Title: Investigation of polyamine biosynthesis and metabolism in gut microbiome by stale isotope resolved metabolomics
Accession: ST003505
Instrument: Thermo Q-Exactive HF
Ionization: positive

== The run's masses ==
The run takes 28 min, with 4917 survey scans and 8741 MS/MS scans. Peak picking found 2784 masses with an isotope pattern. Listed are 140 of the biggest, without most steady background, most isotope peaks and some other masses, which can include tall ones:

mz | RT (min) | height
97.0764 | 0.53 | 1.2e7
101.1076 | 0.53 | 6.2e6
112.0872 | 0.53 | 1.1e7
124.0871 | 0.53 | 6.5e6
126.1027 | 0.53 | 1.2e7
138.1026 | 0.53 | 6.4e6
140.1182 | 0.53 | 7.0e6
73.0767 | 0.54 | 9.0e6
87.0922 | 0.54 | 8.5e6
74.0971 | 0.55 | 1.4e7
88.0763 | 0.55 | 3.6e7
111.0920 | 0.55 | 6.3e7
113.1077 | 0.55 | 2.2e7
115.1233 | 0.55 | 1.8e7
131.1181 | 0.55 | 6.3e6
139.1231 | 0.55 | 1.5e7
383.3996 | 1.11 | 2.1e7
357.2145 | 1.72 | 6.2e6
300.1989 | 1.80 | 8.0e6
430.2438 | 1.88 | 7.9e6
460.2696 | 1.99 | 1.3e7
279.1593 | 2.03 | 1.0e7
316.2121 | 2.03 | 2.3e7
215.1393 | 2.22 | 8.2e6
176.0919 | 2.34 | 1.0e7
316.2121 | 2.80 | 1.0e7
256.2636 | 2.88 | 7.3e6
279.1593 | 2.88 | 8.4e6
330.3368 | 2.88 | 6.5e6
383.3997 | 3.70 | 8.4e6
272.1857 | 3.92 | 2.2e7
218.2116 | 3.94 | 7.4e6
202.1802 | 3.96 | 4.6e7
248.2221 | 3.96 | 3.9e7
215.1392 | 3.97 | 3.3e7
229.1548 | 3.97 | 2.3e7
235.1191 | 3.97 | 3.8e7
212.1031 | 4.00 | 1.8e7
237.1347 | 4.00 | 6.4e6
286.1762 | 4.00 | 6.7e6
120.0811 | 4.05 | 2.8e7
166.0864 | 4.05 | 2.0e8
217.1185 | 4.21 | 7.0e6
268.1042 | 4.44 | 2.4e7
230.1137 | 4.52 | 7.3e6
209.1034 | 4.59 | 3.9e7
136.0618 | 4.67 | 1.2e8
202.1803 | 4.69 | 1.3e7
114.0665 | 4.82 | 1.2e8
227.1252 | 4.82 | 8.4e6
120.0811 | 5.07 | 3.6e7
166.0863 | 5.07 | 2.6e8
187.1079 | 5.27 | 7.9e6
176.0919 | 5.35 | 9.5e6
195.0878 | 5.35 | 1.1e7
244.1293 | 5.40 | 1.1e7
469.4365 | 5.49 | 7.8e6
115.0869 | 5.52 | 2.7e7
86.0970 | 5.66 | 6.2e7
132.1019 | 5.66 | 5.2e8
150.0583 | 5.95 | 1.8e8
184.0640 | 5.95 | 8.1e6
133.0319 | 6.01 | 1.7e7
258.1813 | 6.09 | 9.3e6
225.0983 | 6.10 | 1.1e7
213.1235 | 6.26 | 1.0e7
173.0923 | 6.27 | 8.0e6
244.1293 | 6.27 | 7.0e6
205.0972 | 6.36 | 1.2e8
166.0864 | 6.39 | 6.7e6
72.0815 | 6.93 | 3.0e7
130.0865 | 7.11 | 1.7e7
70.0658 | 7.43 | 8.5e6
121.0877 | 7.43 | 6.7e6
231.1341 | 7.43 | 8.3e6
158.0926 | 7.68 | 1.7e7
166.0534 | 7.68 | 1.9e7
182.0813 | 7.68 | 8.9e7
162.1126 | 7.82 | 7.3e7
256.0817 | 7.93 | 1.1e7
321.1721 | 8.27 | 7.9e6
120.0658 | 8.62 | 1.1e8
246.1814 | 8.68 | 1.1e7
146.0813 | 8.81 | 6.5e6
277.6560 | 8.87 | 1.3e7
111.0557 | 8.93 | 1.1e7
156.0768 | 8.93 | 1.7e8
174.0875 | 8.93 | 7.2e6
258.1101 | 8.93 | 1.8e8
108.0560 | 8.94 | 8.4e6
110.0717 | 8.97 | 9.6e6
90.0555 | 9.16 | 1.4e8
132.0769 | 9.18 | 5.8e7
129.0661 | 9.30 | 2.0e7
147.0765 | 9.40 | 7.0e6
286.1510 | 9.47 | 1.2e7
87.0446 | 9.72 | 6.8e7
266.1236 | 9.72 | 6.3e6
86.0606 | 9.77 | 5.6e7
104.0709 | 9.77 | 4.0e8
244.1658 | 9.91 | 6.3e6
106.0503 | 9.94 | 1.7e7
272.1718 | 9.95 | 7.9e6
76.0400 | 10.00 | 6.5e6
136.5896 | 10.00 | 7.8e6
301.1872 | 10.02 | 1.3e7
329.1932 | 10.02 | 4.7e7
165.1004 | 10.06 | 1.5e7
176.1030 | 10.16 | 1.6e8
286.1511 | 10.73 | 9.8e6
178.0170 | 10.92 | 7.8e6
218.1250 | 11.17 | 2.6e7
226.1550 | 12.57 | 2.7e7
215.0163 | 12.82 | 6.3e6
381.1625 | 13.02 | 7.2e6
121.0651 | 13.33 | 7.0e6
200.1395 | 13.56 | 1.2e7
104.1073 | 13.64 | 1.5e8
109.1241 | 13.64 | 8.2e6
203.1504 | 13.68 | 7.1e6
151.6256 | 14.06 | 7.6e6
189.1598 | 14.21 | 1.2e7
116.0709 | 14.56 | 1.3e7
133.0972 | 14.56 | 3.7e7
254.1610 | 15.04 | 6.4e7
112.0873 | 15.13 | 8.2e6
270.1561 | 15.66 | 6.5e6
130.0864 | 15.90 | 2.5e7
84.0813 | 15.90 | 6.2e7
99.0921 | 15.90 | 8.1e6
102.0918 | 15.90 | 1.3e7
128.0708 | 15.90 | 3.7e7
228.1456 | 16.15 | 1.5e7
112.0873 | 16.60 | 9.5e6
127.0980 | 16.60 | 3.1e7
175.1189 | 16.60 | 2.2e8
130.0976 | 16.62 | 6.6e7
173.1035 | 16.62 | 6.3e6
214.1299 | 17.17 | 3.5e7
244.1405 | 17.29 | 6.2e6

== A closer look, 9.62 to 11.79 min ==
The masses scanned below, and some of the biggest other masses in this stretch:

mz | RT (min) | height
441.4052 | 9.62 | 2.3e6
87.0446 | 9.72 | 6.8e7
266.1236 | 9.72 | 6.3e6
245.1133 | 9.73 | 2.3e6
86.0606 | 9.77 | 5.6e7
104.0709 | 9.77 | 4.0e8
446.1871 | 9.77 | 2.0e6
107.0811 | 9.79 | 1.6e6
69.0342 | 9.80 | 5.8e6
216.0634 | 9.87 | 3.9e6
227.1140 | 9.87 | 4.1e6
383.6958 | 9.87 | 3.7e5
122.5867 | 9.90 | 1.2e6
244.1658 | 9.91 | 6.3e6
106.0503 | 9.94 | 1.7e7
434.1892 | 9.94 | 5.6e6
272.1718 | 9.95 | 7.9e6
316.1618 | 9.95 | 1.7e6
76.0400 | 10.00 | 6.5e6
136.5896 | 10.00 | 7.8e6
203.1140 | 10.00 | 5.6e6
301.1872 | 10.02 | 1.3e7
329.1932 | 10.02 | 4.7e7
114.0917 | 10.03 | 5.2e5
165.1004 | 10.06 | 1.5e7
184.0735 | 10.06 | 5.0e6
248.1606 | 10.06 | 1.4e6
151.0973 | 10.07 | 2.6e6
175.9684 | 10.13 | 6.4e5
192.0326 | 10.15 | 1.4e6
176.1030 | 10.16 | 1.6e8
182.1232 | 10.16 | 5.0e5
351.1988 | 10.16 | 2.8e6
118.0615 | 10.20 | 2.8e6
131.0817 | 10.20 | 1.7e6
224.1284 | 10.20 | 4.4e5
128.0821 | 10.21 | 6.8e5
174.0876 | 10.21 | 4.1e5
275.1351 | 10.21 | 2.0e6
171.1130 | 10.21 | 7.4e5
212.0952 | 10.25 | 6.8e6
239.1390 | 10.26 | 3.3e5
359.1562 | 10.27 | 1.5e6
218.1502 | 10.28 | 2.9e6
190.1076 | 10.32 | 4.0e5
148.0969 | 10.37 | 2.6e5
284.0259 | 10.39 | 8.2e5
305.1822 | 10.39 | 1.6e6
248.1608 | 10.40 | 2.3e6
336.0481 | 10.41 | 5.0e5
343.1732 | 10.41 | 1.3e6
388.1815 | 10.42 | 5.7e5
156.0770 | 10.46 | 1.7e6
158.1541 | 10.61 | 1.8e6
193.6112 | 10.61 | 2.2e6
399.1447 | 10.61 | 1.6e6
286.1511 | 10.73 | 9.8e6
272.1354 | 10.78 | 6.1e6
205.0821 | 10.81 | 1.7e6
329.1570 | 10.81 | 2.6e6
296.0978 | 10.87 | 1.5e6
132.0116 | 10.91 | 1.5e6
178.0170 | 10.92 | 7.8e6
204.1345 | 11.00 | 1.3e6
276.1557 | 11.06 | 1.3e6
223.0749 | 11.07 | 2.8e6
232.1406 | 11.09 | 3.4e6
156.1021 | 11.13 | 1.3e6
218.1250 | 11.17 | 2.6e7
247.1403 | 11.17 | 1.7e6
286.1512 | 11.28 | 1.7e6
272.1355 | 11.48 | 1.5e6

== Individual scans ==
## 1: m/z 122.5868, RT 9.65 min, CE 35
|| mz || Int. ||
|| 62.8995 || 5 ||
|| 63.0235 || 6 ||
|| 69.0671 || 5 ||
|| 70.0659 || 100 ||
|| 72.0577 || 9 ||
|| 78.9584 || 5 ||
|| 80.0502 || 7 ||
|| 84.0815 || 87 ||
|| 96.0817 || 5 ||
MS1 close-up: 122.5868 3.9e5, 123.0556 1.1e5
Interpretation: No formula scored well. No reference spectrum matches.

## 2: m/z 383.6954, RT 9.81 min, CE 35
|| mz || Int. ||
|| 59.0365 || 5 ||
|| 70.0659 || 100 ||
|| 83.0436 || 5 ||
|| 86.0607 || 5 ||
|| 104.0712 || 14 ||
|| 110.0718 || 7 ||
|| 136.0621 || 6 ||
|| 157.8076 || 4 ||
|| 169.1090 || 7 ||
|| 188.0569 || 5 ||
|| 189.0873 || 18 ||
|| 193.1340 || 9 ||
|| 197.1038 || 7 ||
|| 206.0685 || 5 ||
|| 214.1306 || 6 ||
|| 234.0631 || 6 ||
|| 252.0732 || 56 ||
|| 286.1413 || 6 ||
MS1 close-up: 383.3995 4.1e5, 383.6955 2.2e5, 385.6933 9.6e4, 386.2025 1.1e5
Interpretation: Low-mass fragments fit 169.1090 C7H13N4O+, 136.0621 C5H6N5+, 110.0718 C5H8N3+, 104.0712 C4H10NO2+, 86.0607 C4H8NO+, 70.0659 C4H8N+. Commonly read as 70.0659 (proline immonium), though other structures fit. No formula scored well. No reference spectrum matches. The spectrum may be mixed.

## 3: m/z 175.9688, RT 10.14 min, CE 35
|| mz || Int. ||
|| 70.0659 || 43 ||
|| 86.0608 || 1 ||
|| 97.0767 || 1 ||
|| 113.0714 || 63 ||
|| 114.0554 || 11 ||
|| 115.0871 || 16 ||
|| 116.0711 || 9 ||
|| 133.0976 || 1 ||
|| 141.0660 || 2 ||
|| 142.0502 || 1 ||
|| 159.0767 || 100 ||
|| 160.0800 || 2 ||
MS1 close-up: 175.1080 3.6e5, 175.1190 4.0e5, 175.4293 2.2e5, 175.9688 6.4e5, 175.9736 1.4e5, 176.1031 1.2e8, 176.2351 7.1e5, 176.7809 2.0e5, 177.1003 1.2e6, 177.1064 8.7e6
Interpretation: No formula scored well. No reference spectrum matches. The spectrum may be mixed.

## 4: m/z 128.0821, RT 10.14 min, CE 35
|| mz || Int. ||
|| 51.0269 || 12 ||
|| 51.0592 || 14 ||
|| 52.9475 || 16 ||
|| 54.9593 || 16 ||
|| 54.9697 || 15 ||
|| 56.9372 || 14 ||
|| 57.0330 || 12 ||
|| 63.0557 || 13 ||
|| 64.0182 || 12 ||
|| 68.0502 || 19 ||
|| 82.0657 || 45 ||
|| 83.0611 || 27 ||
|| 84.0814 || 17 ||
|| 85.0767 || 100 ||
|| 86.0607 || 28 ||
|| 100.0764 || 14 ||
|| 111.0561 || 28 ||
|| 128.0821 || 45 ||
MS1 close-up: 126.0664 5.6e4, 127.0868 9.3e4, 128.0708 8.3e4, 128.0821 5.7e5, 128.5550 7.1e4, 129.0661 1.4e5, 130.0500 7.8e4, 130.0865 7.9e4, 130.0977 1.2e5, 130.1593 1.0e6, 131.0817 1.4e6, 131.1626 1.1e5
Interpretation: Ion formula C5H10N3O+; adduct and structure open. Estimated probability 0.99.
Annotated peaks:
- m/z 57.0330 C3H5O+
- m/z 64.0182 C4H2N+
- m/z 68.0502 C4H6N+
- m/z 83.0611 C4H7N2+
- m/z 85.0767 C4H9N2+
- m/z 86.0607 C4H8NO+
- m/z 111.0561 C5H7N2O+
- m/z 128.0821 precursor

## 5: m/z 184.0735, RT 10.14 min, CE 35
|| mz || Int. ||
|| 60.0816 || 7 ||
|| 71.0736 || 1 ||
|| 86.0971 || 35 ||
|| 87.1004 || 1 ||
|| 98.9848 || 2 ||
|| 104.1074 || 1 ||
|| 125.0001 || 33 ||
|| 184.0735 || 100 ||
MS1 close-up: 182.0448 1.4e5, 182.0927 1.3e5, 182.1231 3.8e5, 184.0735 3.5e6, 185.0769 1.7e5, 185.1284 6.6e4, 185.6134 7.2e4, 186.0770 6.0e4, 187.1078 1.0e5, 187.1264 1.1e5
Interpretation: Ion formula C5H15NO4P+; adduct and structure open. Estimated probability 1.00.
Annotated peaks:
- m/z 60.0816 C3H10N+
- m/z 86.0971 C5H12N+
- m/z 98.9848 H4O4P+
- m/z 125.0001 C2H6O4P+
- m/z 184.0735 precursor

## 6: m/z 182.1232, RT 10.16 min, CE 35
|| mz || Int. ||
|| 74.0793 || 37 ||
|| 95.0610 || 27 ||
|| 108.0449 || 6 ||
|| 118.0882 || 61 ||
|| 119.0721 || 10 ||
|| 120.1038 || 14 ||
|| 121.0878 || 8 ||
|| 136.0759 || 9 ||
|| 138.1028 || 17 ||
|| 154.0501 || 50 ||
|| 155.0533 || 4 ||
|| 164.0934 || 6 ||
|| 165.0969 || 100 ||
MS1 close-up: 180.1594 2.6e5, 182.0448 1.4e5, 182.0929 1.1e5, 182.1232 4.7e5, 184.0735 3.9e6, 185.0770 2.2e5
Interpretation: Precursor loses NH3 to 165.0969. No formula scored well. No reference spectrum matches.

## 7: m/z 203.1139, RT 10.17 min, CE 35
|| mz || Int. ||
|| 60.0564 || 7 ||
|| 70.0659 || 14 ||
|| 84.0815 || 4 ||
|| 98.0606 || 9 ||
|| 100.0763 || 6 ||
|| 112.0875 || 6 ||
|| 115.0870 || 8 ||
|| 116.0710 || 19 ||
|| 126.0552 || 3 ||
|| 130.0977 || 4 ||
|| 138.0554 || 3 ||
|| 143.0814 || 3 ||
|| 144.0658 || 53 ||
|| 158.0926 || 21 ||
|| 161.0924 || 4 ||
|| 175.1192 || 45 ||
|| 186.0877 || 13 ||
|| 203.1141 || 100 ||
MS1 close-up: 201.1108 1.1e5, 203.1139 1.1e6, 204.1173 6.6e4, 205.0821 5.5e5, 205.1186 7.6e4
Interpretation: Level 3: related to the [M+H]+ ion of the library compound, CCC(=O)NC(CCCN=C(N)N)C(=O)O, with -C2H4 (-28.0313 Da). Ion C7H15N4O3+, neutral C7H14N4O3. Treat the relationship as a lead only.
Annotated peaks:
- m/z 70.0659 C4H8N+
- m/z 98.0606 C5H8NO+
- m/z 100.0763 C5H10NO+
- m/z 112.0875 C5H10N3+
- m/z 115.0870 C5H11N2O+
- m/z 116.0710 C5H10NO2+
- m/z 126.0552 C6H8NO2+
- m/z 130.0977 C5H12N3O+
- m/z 143.0814 C6H11N2O2+
- m/z 144.0658 C6H10NO3+
- m/z 158.0926 C6H12N3O2+
- m/z 161.0924 C6H13N2O3+
- m/z 175.1192 C6H15N4O2+
- m/z 186.0877 C7H12N3O3+
- m/z 203.1141 precursor

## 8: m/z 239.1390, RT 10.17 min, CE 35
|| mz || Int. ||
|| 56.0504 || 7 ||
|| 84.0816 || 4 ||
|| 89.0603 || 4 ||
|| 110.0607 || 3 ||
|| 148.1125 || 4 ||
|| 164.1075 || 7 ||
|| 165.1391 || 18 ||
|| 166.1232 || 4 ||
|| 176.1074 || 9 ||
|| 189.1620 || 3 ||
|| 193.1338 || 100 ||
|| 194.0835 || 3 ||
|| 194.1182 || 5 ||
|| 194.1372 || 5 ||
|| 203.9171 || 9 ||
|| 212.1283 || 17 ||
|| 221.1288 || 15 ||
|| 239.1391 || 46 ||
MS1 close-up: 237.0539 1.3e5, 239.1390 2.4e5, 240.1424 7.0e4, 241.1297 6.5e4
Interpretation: Ion formula C12H19N2O3+; adduct and structure open. Estimated probability 0.98. Likely class: Carboxylic acids and derivatives.
Candidates for C12H18N2O3 [M+H]+, with the chance of each:
- O=C(O)C1C2CNCC(C2)C2CCCC(=O)N21 4%
- 2-amino-6-(2-formyl-5-methylpyrrol-1-yl)hexanoic acid, Cc1ccc(C=O)n1CCCCC(N)C(=O)O (in silico) 4%
- O=C(O)C1CC2(CN1)CC1(CCCC1)NC2=O 3%
- not listed 89%
Annotated peaks:
- m/z 56.0504 C3H6N+
- m/z 84.0816 C5H10N+
- m/z 148.1125 C10H14N+
- m/z 164.1075 C10H14NO+
- m/z 165.1391 C10H17N2+
- m/z 166.1232 C10H16NO+
- m/z 176.1074 C11H14NO+
- m/z 193.1338 C11H17N2O+
- m/z 194.1182 C11H16NO2+
- m/z 212.1283 C11H18NO3+
- m/z 221.1288 C12H17N2O2+
- m/z 239.1391 precursor

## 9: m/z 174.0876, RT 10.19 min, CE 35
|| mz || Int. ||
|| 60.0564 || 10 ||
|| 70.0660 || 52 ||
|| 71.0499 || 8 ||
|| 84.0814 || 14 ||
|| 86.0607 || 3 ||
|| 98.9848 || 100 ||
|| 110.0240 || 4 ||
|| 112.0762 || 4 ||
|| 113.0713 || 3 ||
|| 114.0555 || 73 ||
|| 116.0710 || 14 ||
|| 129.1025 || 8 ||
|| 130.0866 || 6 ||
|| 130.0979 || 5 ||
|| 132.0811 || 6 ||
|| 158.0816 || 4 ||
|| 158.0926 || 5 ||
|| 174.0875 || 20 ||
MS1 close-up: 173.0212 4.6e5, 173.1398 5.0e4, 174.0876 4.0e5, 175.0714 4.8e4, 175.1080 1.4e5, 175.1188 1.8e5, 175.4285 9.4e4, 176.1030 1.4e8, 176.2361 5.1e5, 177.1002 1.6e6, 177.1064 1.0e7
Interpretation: C6H12N3O3+; most likely C6H11N3O3 as [M+H]+. No structure assigned. Estimated probability 0.84.
Candidates for C6H11N3O3 [M+H]+, with the chance of each:
- 2-oxoarginine, N=C(N)NCCCC(=O)C(=O)O 35%
- not listed 65%
Annotated peaks:
- m/z 70.0660 C4H8N+
- m/z 71.0499 C4H7O+
- m/z 84.0814 C5H10N+
- m/z 114.0555 C5H8NO2+
- m/z 116.0710 C5H10NO2+
- m/z 130.0979 C5H12N3O+
- m/z 174.0875 precursor

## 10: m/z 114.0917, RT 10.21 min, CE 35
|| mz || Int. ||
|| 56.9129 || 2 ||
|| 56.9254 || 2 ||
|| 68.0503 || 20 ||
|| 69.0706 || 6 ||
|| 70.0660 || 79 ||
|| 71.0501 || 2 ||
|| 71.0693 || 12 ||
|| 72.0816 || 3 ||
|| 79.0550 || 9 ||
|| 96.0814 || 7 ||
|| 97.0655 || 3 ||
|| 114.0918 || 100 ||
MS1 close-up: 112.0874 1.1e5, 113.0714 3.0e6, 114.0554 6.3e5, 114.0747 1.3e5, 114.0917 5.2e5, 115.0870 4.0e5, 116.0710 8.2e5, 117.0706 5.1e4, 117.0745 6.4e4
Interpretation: Ion formula C6H12NO+; adduct and structure open. Estimated probability 1.00.
Annotated peaks:
- m/z 68.0503 C4H6N+
- m/z 69.0706 C5H9+
- m/z 70.0660 C4H8N+
- m/z 79.0550 C6H7+
- m/z 96.0814 C6H10N+
- m/z 114.0918 precursor

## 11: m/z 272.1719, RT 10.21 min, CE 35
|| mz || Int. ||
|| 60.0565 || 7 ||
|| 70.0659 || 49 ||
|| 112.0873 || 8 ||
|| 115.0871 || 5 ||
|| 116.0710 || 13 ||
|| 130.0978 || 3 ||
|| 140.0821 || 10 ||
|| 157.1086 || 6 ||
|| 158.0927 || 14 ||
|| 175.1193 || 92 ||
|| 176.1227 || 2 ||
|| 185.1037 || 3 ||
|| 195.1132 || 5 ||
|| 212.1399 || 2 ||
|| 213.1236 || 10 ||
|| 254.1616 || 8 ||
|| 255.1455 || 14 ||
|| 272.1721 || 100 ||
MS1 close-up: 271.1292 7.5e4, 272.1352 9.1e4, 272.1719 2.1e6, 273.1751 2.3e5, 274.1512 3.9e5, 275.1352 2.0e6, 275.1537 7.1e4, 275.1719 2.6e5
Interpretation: Level 3: C11H21N5O3 | [M+H]+ | Prolylarginine or isomer | C1(C(=O)NC(CCCNC(=N)N)C(=O)O)CCCN1. Compound class: Organic acids and derivatives / Carboxylic acids and derivatives.
Annotated peaks:
- m/z 70.0659 C4H8N+
- m/z 112.0873 C5H10N3+
- m/z 115.0871 C5H11N2O+
- m/z 116.0710 C5H10NO2+
- m/z 140.0821 C6H10N3O+
- m/z 157.1086 C6H13N4O+
- m/z 158.0927 C6H12N3O2+
- m/z 175.1193 C6H15N4O2+
- m/z 195.1132 C10H15N2O2+
- m/z 213.1236 C10H17N2O3+
- m/z 254.1616 C11H20N5O2+
- m/z 255.1455 C11H19N4O3+
- m/z 272.1721 precursor

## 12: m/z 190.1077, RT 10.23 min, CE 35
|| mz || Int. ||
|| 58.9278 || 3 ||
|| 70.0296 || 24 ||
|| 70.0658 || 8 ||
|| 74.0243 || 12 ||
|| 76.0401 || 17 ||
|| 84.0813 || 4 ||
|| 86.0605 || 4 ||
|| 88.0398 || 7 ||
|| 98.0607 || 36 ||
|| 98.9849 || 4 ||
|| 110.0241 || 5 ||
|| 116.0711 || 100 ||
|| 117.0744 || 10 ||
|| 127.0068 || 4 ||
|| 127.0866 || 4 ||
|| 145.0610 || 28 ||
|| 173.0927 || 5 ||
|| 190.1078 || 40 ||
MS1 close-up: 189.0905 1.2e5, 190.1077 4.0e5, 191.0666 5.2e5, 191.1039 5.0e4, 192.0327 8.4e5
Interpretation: Ion formula C8H16NO4+; adduct and structure open. Estimated probability 1.00. Likely class: Carboxylic acids and derivatives.
Annotated peaks:
- m/z 70.0296 C3H4NO+
- m/z 70.0658 C4H8N+
- m/z 74.0243 C2H4NO2+
- m/z 76.0401 C2H6NO2+
- m/z 84.0813 C5H10N+
- m/z 86.0605 C4H8NO+
- m/z 88.0398 C3H6NO2+
- m/z 98.0607 C5H8NO+
- m/z 110.0241 C5H4NO2+
- m/z 116.0711 C5H10NO2+
- m/z 190.1078 precursor

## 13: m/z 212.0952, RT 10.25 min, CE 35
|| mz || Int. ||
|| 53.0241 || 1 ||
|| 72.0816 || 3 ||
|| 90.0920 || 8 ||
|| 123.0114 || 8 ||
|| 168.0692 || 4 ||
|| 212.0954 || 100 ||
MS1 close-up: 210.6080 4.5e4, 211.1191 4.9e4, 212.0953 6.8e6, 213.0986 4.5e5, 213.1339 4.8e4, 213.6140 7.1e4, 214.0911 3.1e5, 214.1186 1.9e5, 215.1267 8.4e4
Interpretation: Ion formula C7H18NO4S+; adduct and structure open. Estimated probability 1.00. Likely class: Organic sulfonic acids and derivatives.
Annotated peaks:
- m/z 72.0816 C4H10N+
- m/z 90.0920 C4H12NO+
- m/z 123.0114 C3H7O3S+
- m/z 168.0692 C5H14NO3S+
- m/z 212.0954 precursor

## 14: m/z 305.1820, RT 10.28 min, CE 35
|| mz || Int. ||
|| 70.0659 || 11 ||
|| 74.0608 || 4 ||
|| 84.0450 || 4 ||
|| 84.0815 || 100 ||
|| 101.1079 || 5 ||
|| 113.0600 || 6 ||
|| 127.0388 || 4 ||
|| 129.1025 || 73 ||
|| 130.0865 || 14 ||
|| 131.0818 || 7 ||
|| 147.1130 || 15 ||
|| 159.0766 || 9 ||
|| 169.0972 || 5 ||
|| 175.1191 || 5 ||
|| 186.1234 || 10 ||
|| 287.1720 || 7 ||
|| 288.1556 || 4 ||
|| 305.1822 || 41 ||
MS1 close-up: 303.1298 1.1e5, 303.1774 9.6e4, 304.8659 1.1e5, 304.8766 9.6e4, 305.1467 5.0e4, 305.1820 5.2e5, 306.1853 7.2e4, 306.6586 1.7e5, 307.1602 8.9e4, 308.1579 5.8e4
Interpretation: C12H25N4O5+; most likely C12H24N4O5 as [M+H]+. No structure assigned. Estimated probability 0.98. Likely class: Polypeptides.
Candidates for C12H24N4O5 [M+H]+, with the chance of each:
- Lys-Gly-Thr, CC(O)C(NC(=O)CNC(=O)C(N)CCCCN)C(=O)O 41%
- not listed 59%
Annotated peaks:
- m/z 70.0659 C4H8N+
- m/z 84.0450 C4H6NO+
- m/z 84.0815 C5H10N+
- m/z 101.1079 C5H13N2+
- m/z 113.0600 C6H9O2+
- m/z 127.0388 C6H7O3+
- m/z 129.1025 C6H13N2O+
- m/z 130.0865 C6H12NO2+
- m/z 131.0818 C5H11N2O2+
- m/z 147.1130 C6H15N2O2+
- m/z 159.0766 C6H11N2O3+
- m/z 169.0972 C8H13N2O2+
- m/z 175.1191 C6H15N4O2+
- m/z 287.1720 C12H23N4O4+
- m/z 288.1556 C12H22N3O5+
- m/z 305.1822 precursor

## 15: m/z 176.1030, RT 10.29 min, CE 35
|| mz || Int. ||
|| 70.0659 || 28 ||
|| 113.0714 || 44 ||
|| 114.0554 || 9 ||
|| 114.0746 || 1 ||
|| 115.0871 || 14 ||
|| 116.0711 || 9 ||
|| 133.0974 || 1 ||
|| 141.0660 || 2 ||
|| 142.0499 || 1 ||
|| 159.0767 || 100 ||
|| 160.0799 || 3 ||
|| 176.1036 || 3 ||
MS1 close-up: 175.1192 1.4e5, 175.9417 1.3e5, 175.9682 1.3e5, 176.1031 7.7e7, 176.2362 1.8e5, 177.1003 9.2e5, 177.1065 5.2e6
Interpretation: [M+H]+ of Citrulline (C6H13N3O3); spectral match. NC(=O)NCCCC(N)C(=O)O. (Organic acids and derivatives > Carboxylic acids and derivatives).
Annotated peaks:
- m/z 70.0659 C4H8N+
- m/z 113.0714 C5H9N2O+
- m/z 114.0554 C5H8NO2+
- m/z 115.0871 C5H11N2O+
- m/z 116.0711 C5H10NO2+ from *CCCC(N)C(=O)O
- m/z 133.0974 C5H13N2O2+
- m/z 141.0660 C6H9N2O2+
- m/z 159.0767 C6H11N2O3+
- m/z 176.1036 precursor

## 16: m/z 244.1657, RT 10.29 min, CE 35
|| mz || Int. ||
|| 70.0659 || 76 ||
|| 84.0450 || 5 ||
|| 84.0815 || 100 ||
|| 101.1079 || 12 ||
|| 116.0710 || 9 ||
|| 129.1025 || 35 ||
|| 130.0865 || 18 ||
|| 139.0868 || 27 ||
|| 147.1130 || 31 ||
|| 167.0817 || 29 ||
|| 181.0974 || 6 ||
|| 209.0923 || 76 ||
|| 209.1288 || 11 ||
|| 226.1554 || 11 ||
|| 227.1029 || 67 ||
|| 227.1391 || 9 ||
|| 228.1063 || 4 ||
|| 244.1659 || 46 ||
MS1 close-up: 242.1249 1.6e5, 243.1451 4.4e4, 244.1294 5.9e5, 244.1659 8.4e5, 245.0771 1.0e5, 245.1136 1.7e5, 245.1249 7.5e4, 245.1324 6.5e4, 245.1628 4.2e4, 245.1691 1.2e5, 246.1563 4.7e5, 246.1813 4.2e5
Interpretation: C11H22N3O3+; most likely C11H21N3O3 as [M+H]+. No structure assigned. Estimated probability 0.97. Likely class: Carboxylic acids and derivatives.
Annotated peaks:
- m/z 70.0659 C4H8N+
- m/z 84.0450 C4H6NO+
- m/z 84.0815 C5H10N+
- m/z 101.1079 C5H13N2+
- m/z 116.0710 C5H10NO2+
- m/z 129.1025 C6H13N2O+
- m/z 130.0865 C6H12NO2+
- m/z 139.0868 C7H11N2O+
- m/z 147.1130 C6H15N2O2+
- m/z 167.0817 C8H11N2O2+
- m/z 181.0974 C9H13N2O2+
- m/z 209.1288 C11H17N2O2+
- m/z 226.1554 C11H20N3O2+
- m/z 227.1391 C11H19N2O3+
- m/z 244.1659 precursor

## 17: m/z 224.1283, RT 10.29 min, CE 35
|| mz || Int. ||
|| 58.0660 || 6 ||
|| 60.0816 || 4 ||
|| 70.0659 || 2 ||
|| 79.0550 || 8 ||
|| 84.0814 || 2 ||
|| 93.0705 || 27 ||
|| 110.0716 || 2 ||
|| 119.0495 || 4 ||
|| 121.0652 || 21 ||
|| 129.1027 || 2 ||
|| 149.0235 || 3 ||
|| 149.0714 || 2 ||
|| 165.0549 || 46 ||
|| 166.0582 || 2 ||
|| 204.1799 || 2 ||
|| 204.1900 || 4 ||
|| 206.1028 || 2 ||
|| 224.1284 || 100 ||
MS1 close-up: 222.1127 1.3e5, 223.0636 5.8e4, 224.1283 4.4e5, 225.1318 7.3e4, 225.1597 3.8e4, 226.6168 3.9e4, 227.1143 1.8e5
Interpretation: Ion formula C12H18NO3+; adduct and structure open. Estimated probability 1.00.
Annotated peaks:
- m/z 58.0660 C3H8N+
- m/z 60.0816 C3H10N+
- m/z 70.0659 C4H8N+
- m/z 79.0550 C6H7+
- m/z 84.0814 C5H10N+
- m/z 93.0705 C7H9+
- m/z 119.0495 C8H7O+
- m/z 121.0652 C8H9O+
- m/z 165.0549 C9H9O3+
- m/z 224.1284 precursor

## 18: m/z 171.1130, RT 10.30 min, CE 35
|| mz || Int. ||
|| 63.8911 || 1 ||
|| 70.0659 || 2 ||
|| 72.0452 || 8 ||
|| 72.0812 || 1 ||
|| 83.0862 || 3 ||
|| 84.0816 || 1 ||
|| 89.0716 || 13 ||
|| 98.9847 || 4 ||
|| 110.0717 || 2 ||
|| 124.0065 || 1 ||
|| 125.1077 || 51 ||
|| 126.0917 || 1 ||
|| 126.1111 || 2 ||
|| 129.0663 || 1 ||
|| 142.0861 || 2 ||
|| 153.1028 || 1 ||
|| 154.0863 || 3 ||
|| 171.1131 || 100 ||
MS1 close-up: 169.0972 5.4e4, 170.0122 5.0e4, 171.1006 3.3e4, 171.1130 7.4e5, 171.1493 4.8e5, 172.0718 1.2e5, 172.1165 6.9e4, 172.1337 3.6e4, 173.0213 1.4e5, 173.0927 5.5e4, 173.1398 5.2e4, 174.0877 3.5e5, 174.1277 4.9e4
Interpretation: C8H15N2O2+; most likely C8H14N2O2 as [M+H]+. No structure assigned. Estimated probability 0.83. Likely class: Carboxylic acids and derivatives.
Annotated peaks:
- m/z 70.0659 C4H8N+
- m/z 72.0452 C3H6NO+
- m/z 83.0862 C6H11+
- m/z 89.0716 C3H9N2O+
- m/z 125.1077 C7H13N2+
- m/z 154.0863 C8H12NO2+
- m/z 171.1131 precursor

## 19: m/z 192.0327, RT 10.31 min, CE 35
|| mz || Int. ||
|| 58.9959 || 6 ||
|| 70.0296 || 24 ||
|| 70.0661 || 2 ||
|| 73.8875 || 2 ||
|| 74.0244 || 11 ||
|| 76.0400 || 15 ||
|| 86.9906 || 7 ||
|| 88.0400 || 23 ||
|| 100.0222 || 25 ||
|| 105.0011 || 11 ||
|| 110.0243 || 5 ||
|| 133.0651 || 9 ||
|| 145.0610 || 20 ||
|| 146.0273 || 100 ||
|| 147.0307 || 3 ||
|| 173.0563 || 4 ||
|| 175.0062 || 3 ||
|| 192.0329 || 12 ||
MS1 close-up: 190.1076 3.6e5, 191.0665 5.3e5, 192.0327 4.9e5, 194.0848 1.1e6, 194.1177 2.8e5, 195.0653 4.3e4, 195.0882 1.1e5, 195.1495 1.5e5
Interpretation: Ion formula C6H10NO4S+; adduct and structure open. Estimated probability 1.00. Likely class: Carboxylic acids and derivatives.
Annotated peaks:
- m/z 58.9959 C2H3S+
- m/z 70.0296 C3H4NO+
- m/z 74.0244 C2H4NO2+
- m/z 76.0400 C2H6NO2+
- m/z 86.9906 C3H3OS+
- m/z 88.0400 C3H6NO2+
- m/z 100.0222 C4H6NS+
- m/z 105.0011 C3H5O2S+
- m/z 110.0243 C5H4NO2+
- m/z 146.0273 C5H8NO2S+
- m/z 192.0329 precursor

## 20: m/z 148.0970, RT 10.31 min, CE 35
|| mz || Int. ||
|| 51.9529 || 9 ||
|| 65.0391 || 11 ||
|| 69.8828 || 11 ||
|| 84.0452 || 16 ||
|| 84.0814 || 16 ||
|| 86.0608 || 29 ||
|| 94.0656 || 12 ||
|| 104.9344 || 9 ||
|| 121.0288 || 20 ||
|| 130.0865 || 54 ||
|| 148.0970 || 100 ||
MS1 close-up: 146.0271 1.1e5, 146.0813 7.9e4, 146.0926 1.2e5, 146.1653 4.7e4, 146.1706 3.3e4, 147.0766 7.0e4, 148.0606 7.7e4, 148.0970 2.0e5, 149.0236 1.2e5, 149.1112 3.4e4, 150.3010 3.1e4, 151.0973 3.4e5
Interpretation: Ion formula C6H14NO3+; adduct and structure open. Estimated probability 0.99.
Annotated peaks:
- m/z 65.0391 C5H5+
- m/z 84.0452 C4H6NO+
- m/z 84.0814 C5H10N+
- m/z 86.0608 C4H8NO+
- m/z 94.0656 C6H8N+
- m/z 130.0865 C6H12NO2+
- m/z 148.0970 precursor

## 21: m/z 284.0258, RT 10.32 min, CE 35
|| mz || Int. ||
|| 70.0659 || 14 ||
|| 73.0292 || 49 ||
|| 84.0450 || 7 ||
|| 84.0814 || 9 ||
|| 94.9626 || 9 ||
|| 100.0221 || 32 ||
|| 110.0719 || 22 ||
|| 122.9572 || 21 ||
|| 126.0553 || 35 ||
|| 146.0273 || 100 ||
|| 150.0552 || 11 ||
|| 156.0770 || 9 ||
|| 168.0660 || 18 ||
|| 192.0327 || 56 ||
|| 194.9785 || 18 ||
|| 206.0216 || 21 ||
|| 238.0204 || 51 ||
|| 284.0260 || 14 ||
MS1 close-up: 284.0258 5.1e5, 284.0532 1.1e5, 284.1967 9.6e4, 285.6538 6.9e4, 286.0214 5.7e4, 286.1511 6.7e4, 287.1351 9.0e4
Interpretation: C8H14NO6S2+; most likely C8H13NO6S2 as [M+H]+. No structure assigned. Estimated probability 0.97. Likely class: Carboxylic acids and derivatives.
Candidates for C8H13NO6S2 [M+H]+, with the chance of each:
- CC(NC(CSSCC(=O)O)C(=O)O)C(=O)O (in silico) 18%
- not listed 82%
Annotated peaks:
- m/z 70.0659 C4H8N+
- m/z 73.0292 C3H5O2+
- m/z 84.0450 C4H6NO+
- m/z 84.0814 C5H10N+
- m/z 94.9626 CH3OS2+
- m/z 100.0221 C4H6NS+
- m/z 122.9572 C2H3O2S2+
- m/z 126.0553 C6H8NO2+
- m/z 146.0273 C5H8NO2S+
- m/z 150.0552 C8H8NO2+
- m/z 168.0660 C8H10NO3+
- m/z 192.0327 C6H10NO4S+
- m/z 194.9785 C5H7O4S2+
- m/z 238.0204 C7H12NO4S2+
- m/z 284.0260 precursor

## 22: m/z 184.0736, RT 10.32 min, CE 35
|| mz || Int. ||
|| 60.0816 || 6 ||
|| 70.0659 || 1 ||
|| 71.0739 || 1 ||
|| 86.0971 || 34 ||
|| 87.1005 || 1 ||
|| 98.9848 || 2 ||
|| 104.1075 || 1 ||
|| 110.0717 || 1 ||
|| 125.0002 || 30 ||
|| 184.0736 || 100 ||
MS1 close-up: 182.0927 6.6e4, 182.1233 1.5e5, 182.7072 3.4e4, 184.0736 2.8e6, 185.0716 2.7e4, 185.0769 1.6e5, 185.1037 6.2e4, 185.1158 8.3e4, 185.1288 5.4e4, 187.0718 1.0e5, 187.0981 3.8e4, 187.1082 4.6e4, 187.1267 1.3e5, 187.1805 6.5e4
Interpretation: Ion formula C5H15NO4P+; adduct and structure open. Estimated probability 1.00.
Annotated peaks:
- m/z 60.0816 C3H10N+
- m/z 86.0971 C5H12N+
- m/z 98.9848 H4O4P+
- m/z 125.0002 C2H6O4P+
- m/z 184.0736 precursor

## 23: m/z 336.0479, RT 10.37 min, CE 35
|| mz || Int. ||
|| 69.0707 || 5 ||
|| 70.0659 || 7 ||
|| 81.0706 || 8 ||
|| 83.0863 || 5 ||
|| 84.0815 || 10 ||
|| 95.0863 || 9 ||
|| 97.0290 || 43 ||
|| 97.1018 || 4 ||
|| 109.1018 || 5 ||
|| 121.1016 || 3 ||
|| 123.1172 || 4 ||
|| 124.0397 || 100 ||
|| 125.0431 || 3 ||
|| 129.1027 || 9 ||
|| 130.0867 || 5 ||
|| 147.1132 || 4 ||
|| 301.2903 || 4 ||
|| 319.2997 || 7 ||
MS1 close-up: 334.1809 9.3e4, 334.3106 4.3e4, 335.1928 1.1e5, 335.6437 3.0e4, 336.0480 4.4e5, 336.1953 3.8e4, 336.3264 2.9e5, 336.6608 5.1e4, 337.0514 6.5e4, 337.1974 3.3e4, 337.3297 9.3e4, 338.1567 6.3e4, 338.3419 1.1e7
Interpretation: [M+H]+ of C11H14NO9P, probably nicotinate mononucleotide, O=C([O-])c1ccc[n+](C2OC(COP(=O)(O)O)C(O)C2O)c1. Estimated probability 0.74.
Candidates for C11H14NO9P [M+H]+, with the chance of each:
- nicotinate mononucleotide, O=C([O-])c1ccc[n+](C2OC(COP(=O)(O)O)C(O)C2O)c1 74%
- O=C(O)c1cccc[n+]1C1OC(COP(=O)([O-])O)C(O)C1O 5%
- O=C(OC1OC(COP(=O)(O)O)C(O)C1O)c1cccnc1 4%
- COP(=O)([O-])OC1OC([n+]2cccc(C(=O)O)c2)C(O)C1O 3%
- not listed 14%
Annotated peaks:
- m/z 69.0707 C5H9+
- m/z 70.0659 C4H8N+
- m/z 81.0706 C6H9+
- m/z 83.0863 C6H11+
- m/z 84.0815 C5H10N+
- m/z 95.0863 C7H11+
- m/z 97.0290 C5H5O2+
- m/z 97.1018 C7H13+
- m/z 109.1018 C8H13+
- m/z 123.1172 C9H15+
- m/z 124.0397 C6H6NO2+ from *[n+]1cccc(C(=O)[O-])c1
- m/z 130.0867 C6H12NO2+

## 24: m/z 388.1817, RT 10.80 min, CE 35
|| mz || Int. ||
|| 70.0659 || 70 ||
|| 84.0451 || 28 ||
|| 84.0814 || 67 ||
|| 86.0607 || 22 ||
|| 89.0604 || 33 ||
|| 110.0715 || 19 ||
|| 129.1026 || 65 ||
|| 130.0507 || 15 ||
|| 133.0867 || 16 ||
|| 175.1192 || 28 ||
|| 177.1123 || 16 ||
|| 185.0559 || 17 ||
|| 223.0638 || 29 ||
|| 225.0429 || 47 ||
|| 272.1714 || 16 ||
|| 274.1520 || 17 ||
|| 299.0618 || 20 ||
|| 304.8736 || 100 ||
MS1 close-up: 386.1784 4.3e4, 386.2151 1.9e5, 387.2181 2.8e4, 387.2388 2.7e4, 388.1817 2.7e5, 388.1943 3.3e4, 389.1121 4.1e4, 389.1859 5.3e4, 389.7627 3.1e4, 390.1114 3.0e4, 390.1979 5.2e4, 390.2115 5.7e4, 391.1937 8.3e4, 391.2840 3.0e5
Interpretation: Low-mass fragments fit 133.0867 C6H13O3+, 130.0507 C5H8NO3+, 129.1026 C6H13N2O+, 110.0715 C5H8N3+, 89.0604 C4H9O2+, 86.0607 C4H8NO+, 84.0814 C5H10N+, 84.0451 C4H6NO+, 70.0659 C4H8N+. Commonly read as 133.0867 (polyethylene glycol unit), 110.0715 (histidine immonium), 89.0604 (polyethylene glycol unit), though other structures fit. No formula scored well. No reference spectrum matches.

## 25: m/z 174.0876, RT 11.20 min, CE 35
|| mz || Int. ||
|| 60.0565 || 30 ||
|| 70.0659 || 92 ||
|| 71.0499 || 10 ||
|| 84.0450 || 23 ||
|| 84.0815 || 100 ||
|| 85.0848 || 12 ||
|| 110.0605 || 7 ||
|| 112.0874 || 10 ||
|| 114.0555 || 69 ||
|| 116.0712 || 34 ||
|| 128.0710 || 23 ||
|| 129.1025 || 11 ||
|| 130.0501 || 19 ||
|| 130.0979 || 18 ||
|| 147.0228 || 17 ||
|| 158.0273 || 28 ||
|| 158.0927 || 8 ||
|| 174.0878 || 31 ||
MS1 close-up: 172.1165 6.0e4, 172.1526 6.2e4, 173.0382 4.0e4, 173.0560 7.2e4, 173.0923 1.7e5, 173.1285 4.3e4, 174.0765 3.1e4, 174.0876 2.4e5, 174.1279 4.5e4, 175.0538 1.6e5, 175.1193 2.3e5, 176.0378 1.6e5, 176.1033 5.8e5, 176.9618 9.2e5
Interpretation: C6H12N3O3+; most likely C6H11N3O3 as [M+H]+. No structure assigned. Estimated probability 0.78.
Candidates for C6H11N3O3 [M+H]+, with the chance of each:
- 2-oxoarginine, N=C(N)NCCCC(=O)C(=O)O 39%
- 5-(hydrazinylmethylideneamino)-2-oxopentanoic acid, NN=CNCCCC(=O)C(=O)O 4%
- not listed 57%
Annotated peaks:
- m/z 70.0659 C4H8N+
- m/z 71.0499 C4H7O+
- m/z 84.0450 C4H6NO+
- m/z 84.0815 C5H10N+
- m/z 112.0874 C5H10N3+
- m/z 114.0555 C5H8NO2+
- m/z 116.0712 C5H10NO2+
- m/z 130.0501 C5H8NO3+
- m/z 130.0979 C5H12N3O+
- m/z 174.0878 precursor

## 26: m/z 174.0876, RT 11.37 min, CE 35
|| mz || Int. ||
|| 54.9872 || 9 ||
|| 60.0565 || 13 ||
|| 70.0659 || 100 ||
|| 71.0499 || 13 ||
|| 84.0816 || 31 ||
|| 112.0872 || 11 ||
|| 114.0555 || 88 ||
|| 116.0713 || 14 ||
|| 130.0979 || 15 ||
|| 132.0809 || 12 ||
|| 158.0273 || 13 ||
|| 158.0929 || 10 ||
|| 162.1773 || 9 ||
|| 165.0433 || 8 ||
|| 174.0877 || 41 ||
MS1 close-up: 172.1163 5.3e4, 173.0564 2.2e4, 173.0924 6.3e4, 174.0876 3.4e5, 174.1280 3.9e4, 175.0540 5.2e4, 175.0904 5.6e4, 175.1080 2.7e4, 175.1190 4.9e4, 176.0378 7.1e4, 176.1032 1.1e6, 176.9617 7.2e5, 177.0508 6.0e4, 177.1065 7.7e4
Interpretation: C6H12N3O3+; most likely C6H11N3O3 as [M+H]+. No structure assigned. Estimated probability 0.77.
Candidates for C6H11N3O3 [M+H]+, with the chance of each:
- 2-oxoarginine, N=C(N)NCCCC(=O)C(=O)O 39%
- 5-(hydrazinylmethylideneamino)-2-oxopentanoic acid, NN=CNCCCC(=O)C(=O)O 4%
- not listed 57%
Annotated peaks:
- m/z 70.0659 C4H8N+
- m/z 71.0499 C4H7O+
- m/z 84.0816 C5H10N+
- m/z 112.0872 C5H10N3+
- m/z 114.0555 C5H8NO2+
- m/z 116.0713 C5H10NO2+
- m/z 130.0979 C5H12N3O+
- m/z 174.0877 precursor

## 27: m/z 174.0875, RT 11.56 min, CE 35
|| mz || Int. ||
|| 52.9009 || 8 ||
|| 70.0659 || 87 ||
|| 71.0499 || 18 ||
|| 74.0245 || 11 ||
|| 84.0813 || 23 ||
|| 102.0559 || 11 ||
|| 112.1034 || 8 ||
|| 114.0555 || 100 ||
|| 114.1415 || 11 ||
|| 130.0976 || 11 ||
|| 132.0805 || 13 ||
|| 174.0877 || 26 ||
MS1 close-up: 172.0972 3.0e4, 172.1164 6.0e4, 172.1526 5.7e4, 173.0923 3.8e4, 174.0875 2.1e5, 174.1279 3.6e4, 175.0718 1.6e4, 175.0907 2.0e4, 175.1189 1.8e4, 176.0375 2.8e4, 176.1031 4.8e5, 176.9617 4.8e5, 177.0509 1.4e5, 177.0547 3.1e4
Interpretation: Tentatively 2-oxoarginine, N=C(N)NCCCC(=O)C(=O)O or a related isomer (C6H11N3O3, [M+H]+). Estimated probability 0.50. Likely class: Carboxylic acids and derivatives.
Candidates for C6H11N3O3 [M+H]+, with the chance of each:
- 2-oxoarginine, N=C(N)NCCCC(=O)C(=O)O 39%
- not listed 61%
Annotated peaks:
- m/z 70.0659 C4H8N+
- m/z 71.0499 C4H7O+
- m/z 74.0245 C2H4NO2+
- m/z 84.0813 C5H10N+
- m/z 102.0559 C4H8NO2+
- m/z 114.0555 C5H8NO2+
- m/z 130.0976 C5H12N3O+
- m/z 174.0877 precursor

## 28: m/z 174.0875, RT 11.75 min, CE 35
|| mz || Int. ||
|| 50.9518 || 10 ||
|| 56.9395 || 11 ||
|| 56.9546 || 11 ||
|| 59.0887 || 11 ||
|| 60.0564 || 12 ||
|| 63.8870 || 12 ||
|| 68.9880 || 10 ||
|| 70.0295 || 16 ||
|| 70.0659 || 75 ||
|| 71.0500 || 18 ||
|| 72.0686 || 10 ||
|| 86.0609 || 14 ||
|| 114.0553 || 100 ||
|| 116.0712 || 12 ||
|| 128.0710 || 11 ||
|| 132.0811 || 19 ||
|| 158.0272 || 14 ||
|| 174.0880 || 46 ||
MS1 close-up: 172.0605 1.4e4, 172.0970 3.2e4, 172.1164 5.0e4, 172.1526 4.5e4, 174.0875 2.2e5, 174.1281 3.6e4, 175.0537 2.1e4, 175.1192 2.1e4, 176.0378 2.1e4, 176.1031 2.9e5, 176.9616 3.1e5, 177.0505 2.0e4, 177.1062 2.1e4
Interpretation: Ion formula C6H12N3O3+; adduct and structure open. Estimated probability 0.99.
Candidates for C6H11N3O3 [M+H]+, with the chance of each:
- 2-oxoarginine, N=C(N)NCCCC(=O)C(=O)O 53%
- not listed 47%
Annotated peaks:
- m/z 70.0295 C3H4NO+
- m/z 70.0659 C4H8N+
- m/z 71.0500 C4H7O+
- m/z 86.0609 C4H8NO+
- m/z 114.0553 C5H8NO2+
- m/z 116.0712 C5H10NO2+
- m/z 174.0880 precursor

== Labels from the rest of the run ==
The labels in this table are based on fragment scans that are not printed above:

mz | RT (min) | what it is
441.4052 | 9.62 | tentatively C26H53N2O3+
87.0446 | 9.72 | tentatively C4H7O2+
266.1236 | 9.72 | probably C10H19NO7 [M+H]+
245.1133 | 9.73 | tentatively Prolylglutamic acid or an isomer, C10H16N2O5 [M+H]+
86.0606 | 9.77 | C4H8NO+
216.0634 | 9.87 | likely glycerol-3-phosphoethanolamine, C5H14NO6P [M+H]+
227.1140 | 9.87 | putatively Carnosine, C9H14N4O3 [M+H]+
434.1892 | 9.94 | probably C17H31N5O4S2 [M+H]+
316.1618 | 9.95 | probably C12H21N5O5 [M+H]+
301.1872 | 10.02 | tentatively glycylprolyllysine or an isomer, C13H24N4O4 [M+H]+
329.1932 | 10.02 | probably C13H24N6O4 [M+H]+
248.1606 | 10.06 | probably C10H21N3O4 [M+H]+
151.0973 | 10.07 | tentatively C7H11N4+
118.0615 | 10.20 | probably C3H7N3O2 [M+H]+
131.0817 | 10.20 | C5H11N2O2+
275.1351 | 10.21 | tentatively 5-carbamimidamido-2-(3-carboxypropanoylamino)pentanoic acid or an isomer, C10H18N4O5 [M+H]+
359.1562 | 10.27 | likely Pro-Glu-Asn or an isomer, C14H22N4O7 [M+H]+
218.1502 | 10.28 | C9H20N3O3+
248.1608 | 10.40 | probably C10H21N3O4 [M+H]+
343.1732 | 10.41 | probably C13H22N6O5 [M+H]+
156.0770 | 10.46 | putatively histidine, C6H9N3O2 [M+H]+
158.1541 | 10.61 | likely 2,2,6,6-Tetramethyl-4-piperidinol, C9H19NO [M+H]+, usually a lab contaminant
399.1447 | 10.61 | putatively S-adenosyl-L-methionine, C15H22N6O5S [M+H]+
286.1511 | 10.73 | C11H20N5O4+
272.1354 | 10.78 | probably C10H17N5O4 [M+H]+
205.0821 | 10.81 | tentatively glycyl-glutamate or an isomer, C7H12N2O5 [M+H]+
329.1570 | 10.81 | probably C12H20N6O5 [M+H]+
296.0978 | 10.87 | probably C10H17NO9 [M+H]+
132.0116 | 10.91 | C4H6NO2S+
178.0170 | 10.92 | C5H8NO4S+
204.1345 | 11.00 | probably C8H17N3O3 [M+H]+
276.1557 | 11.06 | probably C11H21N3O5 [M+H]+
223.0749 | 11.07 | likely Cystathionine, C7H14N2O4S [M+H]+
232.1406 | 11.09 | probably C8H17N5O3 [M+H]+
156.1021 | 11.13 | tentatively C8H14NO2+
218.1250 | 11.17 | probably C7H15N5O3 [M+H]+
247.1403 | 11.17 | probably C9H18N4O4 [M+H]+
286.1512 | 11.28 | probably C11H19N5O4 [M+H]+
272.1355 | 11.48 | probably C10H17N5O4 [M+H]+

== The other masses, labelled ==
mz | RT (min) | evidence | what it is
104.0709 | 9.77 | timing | probably [M+NH4]+ of the molecule that gives 87.0446 (tentatively C4H6O2)
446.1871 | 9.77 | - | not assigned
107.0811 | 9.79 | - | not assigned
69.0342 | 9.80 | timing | probably [M+H-H2O]+ of the molecule that gives 87.0446 (tentatively C4H6O2)
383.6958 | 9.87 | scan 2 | not assigned
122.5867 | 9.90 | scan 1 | not assigned
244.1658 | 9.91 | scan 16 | probably C11H21N3O3 [M+H]+
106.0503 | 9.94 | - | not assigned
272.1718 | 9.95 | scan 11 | tentatively Prolylarginine or an isomer, C11H21N5O3 [M+H]+
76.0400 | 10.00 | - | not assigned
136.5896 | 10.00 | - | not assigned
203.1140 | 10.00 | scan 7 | probably C7H14N4O3 [M+H]+
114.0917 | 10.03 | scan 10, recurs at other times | C6H12NO+ (perhaps background, or a peak's tail)
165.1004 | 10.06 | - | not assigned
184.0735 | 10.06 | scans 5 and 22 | C5H15NO4P+
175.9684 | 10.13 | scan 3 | not assigned
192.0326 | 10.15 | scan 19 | C6H10NO4S+
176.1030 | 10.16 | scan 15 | putatively Citrulline, C6H13N3O3 [M+H]+
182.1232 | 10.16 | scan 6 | not assigned
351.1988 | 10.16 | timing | probably [2M+H]+ of the molecule that gives 176.1030 (putatively Citrulline)
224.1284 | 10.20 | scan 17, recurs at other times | C12H18NO3+ (perhaps background, or a peak's tail)
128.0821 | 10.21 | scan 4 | C5H10N3O+
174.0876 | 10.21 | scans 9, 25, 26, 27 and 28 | tentatively 2-oxoarginine or an isomer, C6H11N3O3 [M+H]+
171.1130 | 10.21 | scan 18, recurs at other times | probably C8H14N2O2 [M+H]+ (perhaps background, or a peak's tail)
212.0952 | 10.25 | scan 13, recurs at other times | C7H18NO4S+ (perhaps background, or a peak's tail)
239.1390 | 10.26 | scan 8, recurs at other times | C12H19N2O3+ (perhaps background, or a peak's tail)
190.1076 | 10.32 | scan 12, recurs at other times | C8H16NO4+ (perhaps background, or a peak's tail)
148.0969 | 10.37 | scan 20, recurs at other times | C6H14NO3+ (perhaps background, or a peak's tail)
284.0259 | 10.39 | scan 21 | probably C8H13NO6S2 [M+H]+
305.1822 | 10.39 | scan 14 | probably C12H24N4O5 [M+H]+
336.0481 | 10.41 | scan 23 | likely nicotinate mononucleotide, C11H14NO9P [M+H]+
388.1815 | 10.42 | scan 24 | not assigned
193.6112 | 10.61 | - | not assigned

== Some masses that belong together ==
- At 9.72 min, 3 masses probably come from one molecule, C4H6O2: 87.0446 [M+H]+, 104.0709 [M+NH4]+ and 69.0342 [M+H-H2O]+.
- At 10.16 min, 2 masses probably come from one molecule, putatively Citrulline (C6H13N3O3): 176.1030 [M+H]+ and 351.1988 [2M+H]+.